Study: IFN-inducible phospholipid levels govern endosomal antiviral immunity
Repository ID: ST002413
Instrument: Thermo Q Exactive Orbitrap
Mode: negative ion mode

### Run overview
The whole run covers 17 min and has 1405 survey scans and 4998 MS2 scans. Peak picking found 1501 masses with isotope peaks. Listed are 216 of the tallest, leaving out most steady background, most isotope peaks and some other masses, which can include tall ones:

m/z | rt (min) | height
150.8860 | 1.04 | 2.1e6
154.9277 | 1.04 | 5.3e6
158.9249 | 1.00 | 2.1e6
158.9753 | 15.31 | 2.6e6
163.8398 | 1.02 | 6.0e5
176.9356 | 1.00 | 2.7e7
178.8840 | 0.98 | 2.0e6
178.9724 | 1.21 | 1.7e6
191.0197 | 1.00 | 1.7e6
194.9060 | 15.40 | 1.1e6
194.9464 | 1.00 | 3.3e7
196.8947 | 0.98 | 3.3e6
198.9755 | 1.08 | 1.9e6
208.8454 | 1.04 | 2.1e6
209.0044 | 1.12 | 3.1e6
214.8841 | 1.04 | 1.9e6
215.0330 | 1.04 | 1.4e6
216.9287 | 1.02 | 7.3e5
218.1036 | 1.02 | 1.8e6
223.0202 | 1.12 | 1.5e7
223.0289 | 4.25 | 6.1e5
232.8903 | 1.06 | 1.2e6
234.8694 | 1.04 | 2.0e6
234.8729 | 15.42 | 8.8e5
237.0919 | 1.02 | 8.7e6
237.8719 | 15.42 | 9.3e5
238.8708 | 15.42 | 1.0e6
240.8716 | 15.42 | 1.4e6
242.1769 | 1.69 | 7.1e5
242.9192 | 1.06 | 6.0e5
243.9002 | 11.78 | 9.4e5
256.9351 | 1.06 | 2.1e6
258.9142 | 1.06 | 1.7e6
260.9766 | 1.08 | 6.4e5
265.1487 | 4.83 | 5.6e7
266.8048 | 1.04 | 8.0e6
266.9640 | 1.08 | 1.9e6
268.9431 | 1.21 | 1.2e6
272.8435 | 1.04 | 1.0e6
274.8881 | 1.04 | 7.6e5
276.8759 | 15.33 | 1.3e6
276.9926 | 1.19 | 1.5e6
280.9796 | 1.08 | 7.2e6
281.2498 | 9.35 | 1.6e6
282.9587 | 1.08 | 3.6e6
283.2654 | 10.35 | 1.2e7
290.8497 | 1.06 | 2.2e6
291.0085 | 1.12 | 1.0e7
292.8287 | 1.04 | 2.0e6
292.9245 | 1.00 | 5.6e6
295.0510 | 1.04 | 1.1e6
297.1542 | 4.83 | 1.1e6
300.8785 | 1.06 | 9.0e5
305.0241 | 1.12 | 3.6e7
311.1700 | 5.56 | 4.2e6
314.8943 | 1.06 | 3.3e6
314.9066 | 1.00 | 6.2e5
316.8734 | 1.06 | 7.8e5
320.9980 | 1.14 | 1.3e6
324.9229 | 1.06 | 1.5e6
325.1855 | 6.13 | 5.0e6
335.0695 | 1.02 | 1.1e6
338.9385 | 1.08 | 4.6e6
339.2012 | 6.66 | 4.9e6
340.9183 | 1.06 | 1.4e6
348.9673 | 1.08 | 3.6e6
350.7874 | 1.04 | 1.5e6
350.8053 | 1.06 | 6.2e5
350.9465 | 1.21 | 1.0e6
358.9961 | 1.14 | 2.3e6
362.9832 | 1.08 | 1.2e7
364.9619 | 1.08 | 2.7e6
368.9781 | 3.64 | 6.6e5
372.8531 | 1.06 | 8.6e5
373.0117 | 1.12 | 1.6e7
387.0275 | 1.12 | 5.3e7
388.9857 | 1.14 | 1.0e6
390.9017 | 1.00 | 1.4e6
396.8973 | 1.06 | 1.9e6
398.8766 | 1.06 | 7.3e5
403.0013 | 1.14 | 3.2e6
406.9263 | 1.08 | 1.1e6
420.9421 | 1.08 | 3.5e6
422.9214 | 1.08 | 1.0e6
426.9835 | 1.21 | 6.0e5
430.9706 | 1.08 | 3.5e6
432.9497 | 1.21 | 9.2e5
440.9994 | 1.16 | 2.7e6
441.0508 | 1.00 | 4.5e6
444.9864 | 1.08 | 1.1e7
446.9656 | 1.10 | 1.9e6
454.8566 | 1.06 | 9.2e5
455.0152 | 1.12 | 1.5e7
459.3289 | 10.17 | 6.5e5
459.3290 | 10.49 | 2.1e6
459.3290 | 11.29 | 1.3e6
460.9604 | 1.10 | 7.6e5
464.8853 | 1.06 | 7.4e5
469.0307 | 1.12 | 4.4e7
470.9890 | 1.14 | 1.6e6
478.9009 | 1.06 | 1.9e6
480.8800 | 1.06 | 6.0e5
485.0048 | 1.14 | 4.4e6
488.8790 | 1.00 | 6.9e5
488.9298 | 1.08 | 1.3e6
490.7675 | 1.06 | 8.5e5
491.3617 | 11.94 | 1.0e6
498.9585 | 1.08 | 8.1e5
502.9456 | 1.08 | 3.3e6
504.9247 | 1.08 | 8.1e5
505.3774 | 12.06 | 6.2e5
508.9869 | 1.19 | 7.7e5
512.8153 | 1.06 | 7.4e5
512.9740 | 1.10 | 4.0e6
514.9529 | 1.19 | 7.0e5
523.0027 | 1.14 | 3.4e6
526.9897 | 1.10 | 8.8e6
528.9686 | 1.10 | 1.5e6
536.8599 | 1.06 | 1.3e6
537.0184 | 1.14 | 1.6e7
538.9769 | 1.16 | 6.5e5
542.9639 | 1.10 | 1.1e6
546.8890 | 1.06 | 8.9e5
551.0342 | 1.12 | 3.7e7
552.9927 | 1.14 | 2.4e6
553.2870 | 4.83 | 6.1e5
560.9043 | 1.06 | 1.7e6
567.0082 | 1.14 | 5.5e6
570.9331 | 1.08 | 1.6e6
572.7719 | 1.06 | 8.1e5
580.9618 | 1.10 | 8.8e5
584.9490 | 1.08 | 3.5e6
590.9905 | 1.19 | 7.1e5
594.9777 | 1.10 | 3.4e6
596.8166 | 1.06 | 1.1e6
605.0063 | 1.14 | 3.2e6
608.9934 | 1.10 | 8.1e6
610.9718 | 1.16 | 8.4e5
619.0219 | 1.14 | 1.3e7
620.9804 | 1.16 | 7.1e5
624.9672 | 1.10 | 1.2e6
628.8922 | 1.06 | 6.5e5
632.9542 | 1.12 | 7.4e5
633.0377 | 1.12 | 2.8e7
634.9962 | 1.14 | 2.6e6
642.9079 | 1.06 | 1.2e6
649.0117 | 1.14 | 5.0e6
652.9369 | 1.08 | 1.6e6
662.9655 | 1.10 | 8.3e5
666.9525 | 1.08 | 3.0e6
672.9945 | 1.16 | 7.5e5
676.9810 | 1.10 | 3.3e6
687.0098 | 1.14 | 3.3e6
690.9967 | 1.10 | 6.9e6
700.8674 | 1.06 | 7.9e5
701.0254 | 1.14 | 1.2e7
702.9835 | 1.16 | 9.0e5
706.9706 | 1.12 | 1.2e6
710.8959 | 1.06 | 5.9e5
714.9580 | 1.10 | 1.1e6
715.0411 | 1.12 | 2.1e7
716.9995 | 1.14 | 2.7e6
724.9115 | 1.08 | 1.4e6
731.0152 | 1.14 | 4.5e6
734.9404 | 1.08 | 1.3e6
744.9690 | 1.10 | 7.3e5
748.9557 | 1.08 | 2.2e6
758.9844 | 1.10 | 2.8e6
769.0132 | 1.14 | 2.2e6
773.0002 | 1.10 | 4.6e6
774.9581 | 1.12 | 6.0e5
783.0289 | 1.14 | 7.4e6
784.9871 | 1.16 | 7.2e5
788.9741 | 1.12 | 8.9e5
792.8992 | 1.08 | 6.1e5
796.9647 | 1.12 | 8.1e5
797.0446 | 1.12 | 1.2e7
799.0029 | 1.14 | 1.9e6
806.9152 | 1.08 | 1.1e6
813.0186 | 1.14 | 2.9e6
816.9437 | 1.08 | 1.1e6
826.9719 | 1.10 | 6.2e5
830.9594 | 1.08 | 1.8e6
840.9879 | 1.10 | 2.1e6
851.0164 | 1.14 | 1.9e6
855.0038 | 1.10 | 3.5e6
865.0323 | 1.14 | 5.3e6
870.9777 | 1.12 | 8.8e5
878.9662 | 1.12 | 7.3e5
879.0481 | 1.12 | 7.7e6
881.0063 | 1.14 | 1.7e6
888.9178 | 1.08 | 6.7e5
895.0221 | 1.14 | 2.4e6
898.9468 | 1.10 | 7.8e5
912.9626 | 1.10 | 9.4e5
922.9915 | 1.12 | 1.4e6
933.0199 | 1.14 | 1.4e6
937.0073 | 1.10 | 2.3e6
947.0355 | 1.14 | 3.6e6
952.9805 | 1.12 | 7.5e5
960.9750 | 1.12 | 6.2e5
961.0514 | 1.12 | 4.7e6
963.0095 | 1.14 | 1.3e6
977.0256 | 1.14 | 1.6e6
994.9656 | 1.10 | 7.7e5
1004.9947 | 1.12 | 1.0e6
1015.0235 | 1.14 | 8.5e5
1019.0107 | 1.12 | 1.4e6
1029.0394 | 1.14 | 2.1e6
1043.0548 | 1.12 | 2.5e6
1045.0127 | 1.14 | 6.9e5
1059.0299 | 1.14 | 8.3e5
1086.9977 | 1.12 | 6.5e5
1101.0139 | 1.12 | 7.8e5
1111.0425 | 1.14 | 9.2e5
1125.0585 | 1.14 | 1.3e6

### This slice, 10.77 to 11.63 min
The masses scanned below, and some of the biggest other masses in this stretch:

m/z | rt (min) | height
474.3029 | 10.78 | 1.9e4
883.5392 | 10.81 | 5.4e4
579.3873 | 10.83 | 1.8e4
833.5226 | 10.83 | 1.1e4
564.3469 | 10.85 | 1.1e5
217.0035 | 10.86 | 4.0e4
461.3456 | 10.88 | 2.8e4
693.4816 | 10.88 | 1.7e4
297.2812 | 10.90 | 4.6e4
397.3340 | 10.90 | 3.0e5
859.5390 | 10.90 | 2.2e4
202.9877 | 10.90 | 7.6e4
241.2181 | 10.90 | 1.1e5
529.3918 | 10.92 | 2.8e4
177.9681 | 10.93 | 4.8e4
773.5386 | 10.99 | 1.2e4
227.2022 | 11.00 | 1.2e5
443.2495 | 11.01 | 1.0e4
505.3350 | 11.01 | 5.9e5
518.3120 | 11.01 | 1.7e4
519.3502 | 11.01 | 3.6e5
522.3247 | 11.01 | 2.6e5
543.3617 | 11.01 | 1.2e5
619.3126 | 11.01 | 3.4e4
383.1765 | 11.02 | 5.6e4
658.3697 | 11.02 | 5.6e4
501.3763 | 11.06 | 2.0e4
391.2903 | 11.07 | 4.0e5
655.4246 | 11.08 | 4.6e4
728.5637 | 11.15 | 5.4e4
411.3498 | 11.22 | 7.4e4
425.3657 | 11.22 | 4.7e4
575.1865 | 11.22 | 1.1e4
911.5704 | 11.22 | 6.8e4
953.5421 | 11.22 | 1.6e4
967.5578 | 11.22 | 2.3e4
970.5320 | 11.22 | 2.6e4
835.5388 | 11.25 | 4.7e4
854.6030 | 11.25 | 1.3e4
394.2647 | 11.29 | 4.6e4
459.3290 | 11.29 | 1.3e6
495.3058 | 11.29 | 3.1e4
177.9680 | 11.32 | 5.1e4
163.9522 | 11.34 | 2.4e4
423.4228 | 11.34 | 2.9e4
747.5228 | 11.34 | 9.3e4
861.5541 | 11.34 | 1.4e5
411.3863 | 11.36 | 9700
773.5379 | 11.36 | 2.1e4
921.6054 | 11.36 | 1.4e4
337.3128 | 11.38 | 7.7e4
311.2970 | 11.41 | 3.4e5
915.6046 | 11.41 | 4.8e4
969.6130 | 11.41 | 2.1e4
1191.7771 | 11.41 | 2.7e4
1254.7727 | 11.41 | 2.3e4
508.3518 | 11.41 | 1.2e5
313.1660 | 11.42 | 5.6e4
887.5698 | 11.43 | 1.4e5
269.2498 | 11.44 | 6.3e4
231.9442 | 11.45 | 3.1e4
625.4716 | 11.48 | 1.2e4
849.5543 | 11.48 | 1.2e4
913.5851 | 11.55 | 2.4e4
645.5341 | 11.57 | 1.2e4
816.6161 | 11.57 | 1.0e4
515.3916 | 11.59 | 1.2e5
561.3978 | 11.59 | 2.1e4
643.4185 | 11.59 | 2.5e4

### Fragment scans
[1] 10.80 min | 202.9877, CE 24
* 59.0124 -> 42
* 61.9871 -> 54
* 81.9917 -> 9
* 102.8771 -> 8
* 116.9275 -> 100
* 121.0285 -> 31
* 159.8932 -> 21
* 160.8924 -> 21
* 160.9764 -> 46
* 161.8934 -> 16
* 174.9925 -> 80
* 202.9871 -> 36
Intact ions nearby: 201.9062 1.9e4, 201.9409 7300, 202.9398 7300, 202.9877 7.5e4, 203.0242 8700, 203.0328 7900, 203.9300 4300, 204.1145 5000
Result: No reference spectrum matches. Formula: undetermined. Neutral losses: CO to 174.9925, C2H2O to 160.9764.

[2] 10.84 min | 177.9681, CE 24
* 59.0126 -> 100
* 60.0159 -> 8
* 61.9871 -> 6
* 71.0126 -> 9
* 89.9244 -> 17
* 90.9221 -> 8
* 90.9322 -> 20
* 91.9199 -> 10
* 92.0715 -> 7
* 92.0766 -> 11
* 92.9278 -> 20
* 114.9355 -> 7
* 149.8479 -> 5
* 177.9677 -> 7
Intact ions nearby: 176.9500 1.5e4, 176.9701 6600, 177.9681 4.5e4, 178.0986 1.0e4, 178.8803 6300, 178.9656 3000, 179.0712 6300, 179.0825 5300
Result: Reads as inorganic or metal-containing ion. Confidence 0.80.

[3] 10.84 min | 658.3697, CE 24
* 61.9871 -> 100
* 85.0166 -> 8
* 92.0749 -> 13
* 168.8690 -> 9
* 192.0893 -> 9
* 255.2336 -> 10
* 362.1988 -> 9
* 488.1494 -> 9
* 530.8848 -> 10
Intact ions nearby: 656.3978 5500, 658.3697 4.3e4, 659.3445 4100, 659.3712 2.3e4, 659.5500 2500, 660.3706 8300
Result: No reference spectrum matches. Formula candidates: C33H57NO10P- 0.33.

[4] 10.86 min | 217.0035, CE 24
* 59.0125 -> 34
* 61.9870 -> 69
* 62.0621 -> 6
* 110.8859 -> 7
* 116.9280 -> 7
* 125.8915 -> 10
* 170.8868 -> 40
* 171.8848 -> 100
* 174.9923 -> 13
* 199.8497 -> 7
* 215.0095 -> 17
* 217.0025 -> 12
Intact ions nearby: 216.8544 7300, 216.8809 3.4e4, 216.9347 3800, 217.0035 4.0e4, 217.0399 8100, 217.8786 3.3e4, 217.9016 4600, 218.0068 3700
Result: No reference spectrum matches. Formula: undetermined. The spectrum may be mixed.

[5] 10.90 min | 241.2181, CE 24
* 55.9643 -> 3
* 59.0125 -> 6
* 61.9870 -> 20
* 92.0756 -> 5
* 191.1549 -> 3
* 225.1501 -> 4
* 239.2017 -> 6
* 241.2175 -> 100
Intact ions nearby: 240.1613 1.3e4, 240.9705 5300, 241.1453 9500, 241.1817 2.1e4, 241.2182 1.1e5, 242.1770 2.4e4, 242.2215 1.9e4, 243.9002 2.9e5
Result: Ion formula probably C15H29O2-. A better scan would help confirm this.

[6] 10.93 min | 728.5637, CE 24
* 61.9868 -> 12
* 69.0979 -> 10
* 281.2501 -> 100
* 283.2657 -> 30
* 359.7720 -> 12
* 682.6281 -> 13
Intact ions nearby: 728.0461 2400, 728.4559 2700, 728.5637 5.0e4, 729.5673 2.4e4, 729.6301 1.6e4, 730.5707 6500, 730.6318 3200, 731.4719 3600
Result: Ion formula probably C41H79NO7P-. Confidence 0.86. Class: Glycerophospholipids.
Peak assignments:
- 281.2501 = C18H33O2-
- 283.2657 = C18H35O2-

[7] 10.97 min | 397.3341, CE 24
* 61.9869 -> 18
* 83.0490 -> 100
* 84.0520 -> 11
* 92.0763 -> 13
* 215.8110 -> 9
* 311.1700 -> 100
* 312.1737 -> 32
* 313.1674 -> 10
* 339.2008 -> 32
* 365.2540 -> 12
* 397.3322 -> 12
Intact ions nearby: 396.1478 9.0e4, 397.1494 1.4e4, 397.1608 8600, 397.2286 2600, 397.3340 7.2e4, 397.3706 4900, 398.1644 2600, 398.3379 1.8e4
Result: Ion formula probably C24H45O4-. Much of the strong signal is not assigned to this ion.

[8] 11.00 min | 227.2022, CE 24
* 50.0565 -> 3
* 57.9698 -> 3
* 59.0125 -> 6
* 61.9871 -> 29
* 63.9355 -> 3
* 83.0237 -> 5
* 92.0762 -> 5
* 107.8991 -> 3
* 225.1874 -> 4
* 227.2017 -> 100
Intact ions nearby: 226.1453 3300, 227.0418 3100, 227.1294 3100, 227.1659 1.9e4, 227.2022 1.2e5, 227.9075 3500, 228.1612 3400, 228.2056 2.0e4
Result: Ion formula probably C14H27O2-. Possibly formed in the source.

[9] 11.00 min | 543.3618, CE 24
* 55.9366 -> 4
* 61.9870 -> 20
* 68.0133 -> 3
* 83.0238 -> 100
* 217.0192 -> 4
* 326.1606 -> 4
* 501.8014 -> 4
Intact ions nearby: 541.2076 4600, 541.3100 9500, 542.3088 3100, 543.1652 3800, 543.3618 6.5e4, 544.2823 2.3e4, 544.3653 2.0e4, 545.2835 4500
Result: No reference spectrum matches. Formula candidates: C28H51N2O8- 0.09.

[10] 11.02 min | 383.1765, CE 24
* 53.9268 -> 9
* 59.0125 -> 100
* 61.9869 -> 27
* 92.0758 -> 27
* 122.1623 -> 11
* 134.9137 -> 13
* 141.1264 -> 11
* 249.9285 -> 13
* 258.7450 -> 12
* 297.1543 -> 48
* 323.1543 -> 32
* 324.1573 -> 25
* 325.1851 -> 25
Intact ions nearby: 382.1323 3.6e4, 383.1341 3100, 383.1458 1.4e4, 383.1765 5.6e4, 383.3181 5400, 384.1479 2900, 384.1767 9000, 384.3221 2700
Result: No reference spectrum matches. Formula: undetermined. Neutral losses: C2H4O2 to 323.1543.

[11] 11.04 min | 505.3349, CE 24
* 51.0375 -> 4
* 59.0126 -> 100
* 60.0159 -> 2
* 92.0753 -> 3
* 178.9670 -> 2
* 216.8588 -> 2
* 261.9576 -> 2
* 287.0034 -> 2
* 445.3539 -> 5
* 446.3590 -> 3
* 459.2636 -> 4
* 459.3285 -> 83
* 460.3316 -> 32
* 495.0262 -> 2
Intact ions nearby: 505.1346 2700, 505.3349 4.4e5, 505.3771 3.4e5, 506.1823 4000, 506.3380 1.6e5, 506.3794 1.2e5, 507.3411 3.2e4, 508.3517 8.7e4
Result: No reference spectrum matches. Formula: undetermined. Neutral losses: CH2O2 to 459.3285.

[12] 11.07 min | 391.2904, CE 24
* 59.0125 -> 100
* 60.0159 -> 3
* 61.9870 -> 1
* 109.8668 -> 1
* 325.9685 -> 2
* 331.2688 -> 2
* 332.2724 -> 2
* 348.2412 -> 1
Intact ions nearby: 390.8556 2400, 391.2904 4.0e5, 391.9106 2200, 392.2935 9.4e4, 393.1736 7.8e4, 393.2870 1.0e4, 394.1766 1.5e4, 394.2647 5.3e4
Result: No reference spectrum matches. Formula candidates: C21H43O4S- 0.25.

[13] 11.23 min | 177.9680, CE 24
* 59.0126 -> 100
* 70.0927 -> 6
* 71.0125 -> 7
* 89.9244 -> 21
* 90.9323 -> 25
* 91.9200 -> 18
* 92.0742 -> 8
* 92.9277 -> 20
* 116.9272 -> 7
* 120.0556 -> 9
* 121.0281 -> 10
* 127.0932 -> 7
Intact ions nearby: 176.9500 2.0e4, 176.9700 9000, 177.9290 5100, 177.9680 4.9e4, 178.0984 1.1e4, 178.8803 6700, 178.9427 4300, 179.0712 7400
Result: Reads as inorganic or metal-containing ion. Confidence 0.80.

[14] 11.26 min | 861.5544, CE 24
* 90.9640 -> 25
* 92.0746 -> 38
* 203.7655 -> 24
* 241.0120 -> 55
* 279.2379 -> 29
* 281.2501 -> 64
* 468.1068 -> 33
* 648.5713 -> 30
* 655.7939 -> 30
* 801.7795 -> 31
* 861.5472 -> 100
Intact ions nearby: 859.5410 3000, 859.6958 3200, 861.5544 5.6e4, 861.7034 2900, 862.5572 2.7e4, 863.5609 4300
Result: Lipid: PI 18:1_18:1 (C45H83O13P, [M-H]-).
Peak assignments:
- 241.0120 = C6H10O8P-
- 281.2501 = C18H33O2-
- 861.5472 = C45H82O13P- (precursor)

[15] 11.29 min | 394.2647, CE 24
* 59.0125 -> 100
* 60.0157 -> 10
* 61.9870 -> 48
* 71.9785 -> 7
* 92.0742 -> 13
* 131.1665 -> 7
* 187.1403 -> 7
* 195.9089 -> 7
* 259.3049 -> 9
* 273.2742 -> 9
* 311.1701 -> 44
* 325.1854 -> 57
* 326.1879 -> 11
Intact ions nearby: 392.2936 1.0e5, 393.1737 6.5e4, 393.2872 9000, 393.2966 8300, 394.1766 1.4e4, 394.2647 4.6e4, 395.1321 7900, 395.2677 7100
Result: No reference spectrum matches. Formula candidates: C19H40NO5S- 0.08.

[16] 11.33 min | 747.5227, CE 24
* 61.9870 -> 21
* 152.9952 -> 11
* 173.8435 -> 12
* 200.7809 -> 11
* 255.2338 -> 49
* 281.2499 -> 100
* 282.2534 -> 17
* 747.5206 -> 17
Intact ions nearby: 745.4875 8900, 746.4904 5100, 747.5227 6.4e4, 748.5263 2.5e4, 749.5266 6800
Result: phosphatidylglycerol (or its isomer BMP); PG 16:0_18:1; C40H77O10P; [M-H]-.
Peak assignments:
- 152.9952 = C3H6O5P-
- 255.2338 = C16H31O2-
- 281.2499 = C18H33O2-
- 747.5206 = C40H76O10P- (precursor)

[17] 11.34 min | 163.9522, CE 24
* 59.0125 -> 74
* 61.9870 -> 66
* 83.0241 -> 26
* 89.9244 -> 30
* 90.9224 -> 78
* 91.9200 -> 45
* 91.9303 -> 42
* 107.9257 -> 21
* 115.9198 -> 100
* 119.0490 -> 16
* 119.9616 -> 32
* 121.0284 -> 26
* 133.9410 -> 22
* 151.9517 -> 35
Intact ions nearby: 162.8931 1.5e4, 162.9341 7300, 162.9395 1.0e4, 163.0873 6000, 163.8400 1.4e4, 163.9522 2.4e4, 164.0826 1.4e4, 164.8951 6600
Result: Reads as inorganic or metal-containing ion. Confidence 0.80. The spectrum may be mixed.

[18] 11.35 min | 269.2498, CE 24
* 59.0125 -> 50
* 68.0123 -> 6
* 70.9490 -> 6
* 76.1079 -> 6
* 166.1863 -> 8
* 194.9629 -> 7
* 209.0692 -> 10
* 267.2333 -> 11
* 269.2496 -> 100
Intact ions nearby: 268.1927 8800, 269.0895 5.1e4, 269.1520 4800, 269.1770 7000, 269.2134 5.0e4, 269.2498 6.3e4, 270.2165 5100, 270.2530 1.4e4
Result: Ion formula C17H33O2-; adduct and structure open. Possibly formed in the source. The spectrum may be mixed.

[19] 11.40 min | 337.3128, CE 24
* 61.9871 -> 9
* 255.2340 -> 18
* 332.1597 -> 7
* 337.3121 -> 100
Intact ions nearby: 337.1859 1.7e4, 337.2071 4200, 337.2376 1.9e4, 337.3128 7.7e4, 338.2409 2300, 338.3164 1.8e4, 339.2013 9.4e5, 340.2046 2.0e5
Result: Ion formula probably C22H41O2-. Confidence 0.72.
Peak assignments:
- 255.2340 = C16H31O2- (loss of C6H10)
- 337.3121 = C22H41O2- (precursor)

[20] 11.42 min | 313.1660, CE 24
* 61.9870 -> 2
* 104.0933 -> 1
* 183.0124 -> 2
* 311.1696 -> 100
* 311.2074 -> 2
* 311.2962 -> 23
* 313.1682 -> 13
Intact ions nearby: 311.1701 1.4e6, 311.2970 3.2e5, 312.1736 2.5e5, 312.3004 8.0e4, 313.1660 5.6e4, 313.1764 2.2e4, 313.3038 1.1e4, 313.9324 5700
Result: C17H27O3S-; most likely C17H28O3S as [M-H]-. No structure assigned. Confidence 0.85. Class: Benzene and substituted derivatives. The selected precursor is its M+2 isotope peak.

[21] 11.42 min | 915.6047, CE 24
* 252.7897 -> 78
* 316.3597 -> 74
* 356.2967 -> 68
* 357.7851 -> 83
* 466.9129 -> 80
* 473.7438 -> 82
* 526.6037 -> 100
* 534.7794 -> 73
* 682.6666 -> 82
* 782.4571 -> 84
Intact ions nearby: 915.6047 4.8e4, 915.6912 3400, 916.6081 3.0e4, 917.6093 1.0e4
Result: Ion formula C56H83O10-; adduct and structure open. A better scan would help confirm this. Much of the strong signal is not assigned to this ion.

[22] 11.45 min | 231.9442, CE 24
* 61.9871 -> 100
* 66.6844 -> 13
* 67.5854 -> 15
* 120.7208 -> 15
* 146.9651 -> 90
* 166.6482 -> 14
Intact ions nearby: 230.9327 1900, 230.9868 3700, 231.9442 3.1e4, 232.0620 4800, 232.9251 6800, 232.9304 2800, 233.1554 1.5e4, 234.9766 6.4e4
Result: Probably not a sample metabolite as such: salt cluster ion, N3O9Na2-. Confidence 0.97.

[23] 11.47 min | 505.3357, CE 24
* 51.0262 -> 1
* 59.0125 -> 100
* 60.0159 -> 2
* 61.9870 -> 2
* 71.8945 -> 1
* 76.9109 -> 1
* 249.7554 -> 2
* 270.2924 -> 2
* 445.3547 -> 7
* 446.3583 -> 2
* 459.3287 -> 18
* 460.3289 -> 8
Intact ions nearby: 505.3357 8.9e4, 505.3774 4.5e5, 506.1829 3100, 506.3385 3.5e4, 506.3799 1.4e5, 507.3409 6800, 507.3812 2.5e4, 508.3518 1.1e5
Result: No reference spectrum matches. Formula: undetermined. The spectrum may be mixed.

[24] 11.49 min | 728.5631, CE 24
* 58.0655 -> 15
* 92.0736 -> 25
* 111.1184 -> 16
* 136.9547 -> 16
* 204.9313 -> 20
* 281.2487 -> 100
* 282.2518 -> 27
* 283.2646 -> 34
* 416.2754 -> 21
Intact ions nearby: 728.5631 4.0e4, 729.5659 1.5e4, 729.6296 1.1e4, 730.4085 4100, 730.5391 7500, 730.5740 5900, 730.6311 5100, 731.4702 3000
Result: C41H79NO7P-; most likely C41H80NO7P as [M-H]-. No structure assigned. Confidence 0.92. Class: Glycerophospholipids.
Peak assignments:
- 58.0655 = C3H8N-
- 111.1184 = C8H15-
- 281.2487 = C18H33O2-
- 283.2646 = C18H35O2-
- 416.2754 = C18H43NO7P-

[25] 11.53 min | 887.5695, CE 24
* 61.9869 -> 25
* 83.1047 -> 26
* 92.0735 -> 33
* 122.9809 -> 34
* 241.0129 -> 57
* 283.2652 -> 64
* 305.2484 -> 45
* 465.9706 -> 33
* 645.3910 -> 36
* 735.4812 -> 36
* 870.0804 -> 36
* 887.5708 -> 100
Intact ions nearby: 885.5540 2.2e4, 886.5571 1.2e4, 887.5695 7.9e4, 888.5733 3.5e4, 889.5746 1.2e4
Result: phosphatidylinositol; PI 18:0_20:3; C47H85O13P; [M-H]-.
Peak assignments:
- 283.2652 = C18H35O2-
- 305.2484 = C20H33O2-
- 887.5708 = C47H84O13P- (precursor)

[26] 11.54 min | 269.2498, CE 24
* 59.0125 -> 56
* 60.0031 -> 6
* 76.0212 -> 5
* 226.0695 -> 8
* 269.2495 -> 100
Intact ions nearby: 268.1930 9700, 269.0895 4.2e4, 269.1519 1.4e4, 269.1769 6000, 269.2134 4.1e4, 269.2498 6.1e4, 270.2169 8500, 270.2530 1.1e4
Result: Ion formula probably C17H33O2-. Confidence 0.52. The spectrum may be mixed.
Peak assignments:
- 59.0125 = C2H3O2-
- 269.2495 = C17H33O2- (precursor)

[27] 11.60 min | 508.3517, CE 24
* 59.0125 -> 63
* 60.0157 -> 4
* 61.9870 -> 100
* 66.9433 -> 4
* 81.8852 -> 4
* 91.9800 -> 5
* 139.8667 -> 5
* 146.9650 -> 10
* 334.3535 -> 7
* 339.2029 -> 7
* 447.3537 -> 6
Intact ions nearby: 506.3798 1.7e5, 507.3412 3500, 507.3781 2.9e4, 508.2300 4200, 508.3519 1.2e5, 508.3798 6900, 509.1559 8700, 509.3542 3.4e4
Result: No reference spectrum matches. Formula candidates: C25H50NO9- 0.38.

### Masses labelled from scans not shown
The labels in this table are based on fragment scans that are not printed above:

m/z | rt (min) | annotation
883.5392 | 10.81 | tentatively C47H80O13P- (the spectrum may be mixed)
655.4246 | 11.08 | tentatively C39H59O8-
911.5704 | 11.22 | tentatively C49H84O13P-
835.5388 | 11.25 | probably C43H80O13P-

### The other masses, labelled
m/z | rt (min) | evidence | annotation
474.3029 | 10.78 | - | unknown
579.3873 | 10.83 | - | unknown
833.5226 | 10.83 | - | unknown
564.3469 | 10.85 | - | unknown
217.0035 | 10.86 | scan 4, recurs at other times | unknown (perhaps background, or a peak's tail)
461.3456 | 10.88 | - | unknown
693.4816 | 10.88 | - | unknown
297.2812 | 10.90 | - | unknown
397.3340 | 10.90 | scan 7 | tentatively C24H45O4- (the spectrum may be mixed)
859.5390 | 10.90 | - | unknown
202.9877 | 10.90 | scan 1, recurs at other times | unknown (perhaps background, or a peak's tail)
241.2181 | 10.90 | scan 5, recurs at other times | tentatively C15H29O2- (perhaps background, or a peak's tail)
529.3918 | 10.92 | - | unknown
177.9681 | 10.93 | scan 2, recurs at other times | probably an inorganic or metal-containing ion (perhaps background, or a peak's tail)
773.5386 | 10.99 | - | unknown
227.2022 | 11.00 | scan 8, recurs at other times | tentatively C14H27O2- (perhaps background, or a peak's tail)
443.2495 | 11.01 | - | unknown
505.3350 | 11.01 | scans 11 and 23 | unknown
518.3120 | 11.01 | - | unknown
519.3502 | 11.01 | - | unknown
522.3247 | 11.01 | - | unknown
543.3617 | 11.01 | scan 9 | unknown
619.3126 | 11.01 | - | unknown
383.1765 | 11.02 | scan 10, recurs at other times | unknown (perhaps background, or a peak's tail)
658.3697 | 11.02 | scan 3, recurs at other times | unknown (perhaps background, or a peak's tail)
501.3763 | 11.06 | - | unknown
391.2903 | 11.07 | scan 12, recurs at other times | unknown (perhaps background, or a peak's tail)
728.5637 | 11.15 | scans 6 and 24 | probably C41H80NO7P [M-H]-
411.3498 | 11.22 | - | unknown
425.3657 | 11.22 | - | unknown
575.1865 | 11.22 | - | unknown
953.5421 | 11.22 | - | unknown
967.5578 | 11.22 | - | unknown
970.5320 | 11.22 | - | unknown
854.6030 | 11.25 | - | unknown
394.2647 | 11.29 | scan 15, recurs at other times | unknown (perhaps background, or a peak's tail)
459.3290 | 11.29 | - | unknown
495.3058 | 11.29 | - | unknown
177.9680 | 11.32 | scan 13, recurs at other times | probably an inorganic or metal-containing ion (perhaps background, or a peak's tail)
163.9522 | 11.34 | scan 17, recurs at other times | probably an inorganic or metal-containing ion (perhaps background, or a peak's tail)
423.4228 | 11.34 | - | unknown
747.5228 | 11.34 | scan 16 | PG 16:0_18:1 or its isomer BMP, C40H77O10P [M-H]-
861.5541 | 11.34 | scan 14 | PI 18:1_18:1, C45H83O13P [M-H]-
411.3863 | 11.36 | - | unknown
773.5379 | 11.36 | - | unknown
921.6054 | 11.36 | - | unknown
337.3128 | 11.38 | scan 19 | tentatively C22H41O2-
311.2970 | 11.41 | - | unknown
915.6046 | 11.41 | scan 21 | probably C56H83O10- (the spectrum may be mixed)
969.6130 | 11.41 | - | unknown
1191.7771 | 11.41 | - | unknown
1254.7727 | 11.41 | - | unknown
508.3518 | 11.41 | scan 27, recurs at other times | unknown (perhaps background, or a peak's tail)
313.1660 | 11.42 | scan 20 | perhaps an isotope peak of C17H27O3S-
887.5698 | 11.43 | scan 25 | PI 18:0_20:3, C47H85O13P [M-H]-
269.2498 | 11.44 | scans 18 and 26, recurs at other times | probably C17H33O2- (the spectrum may be mixed) (perhaps background, or a peak's tail)
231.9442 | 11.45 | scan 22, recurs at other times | probably a salt cluster ion (perhaps background, or a peak's tail)
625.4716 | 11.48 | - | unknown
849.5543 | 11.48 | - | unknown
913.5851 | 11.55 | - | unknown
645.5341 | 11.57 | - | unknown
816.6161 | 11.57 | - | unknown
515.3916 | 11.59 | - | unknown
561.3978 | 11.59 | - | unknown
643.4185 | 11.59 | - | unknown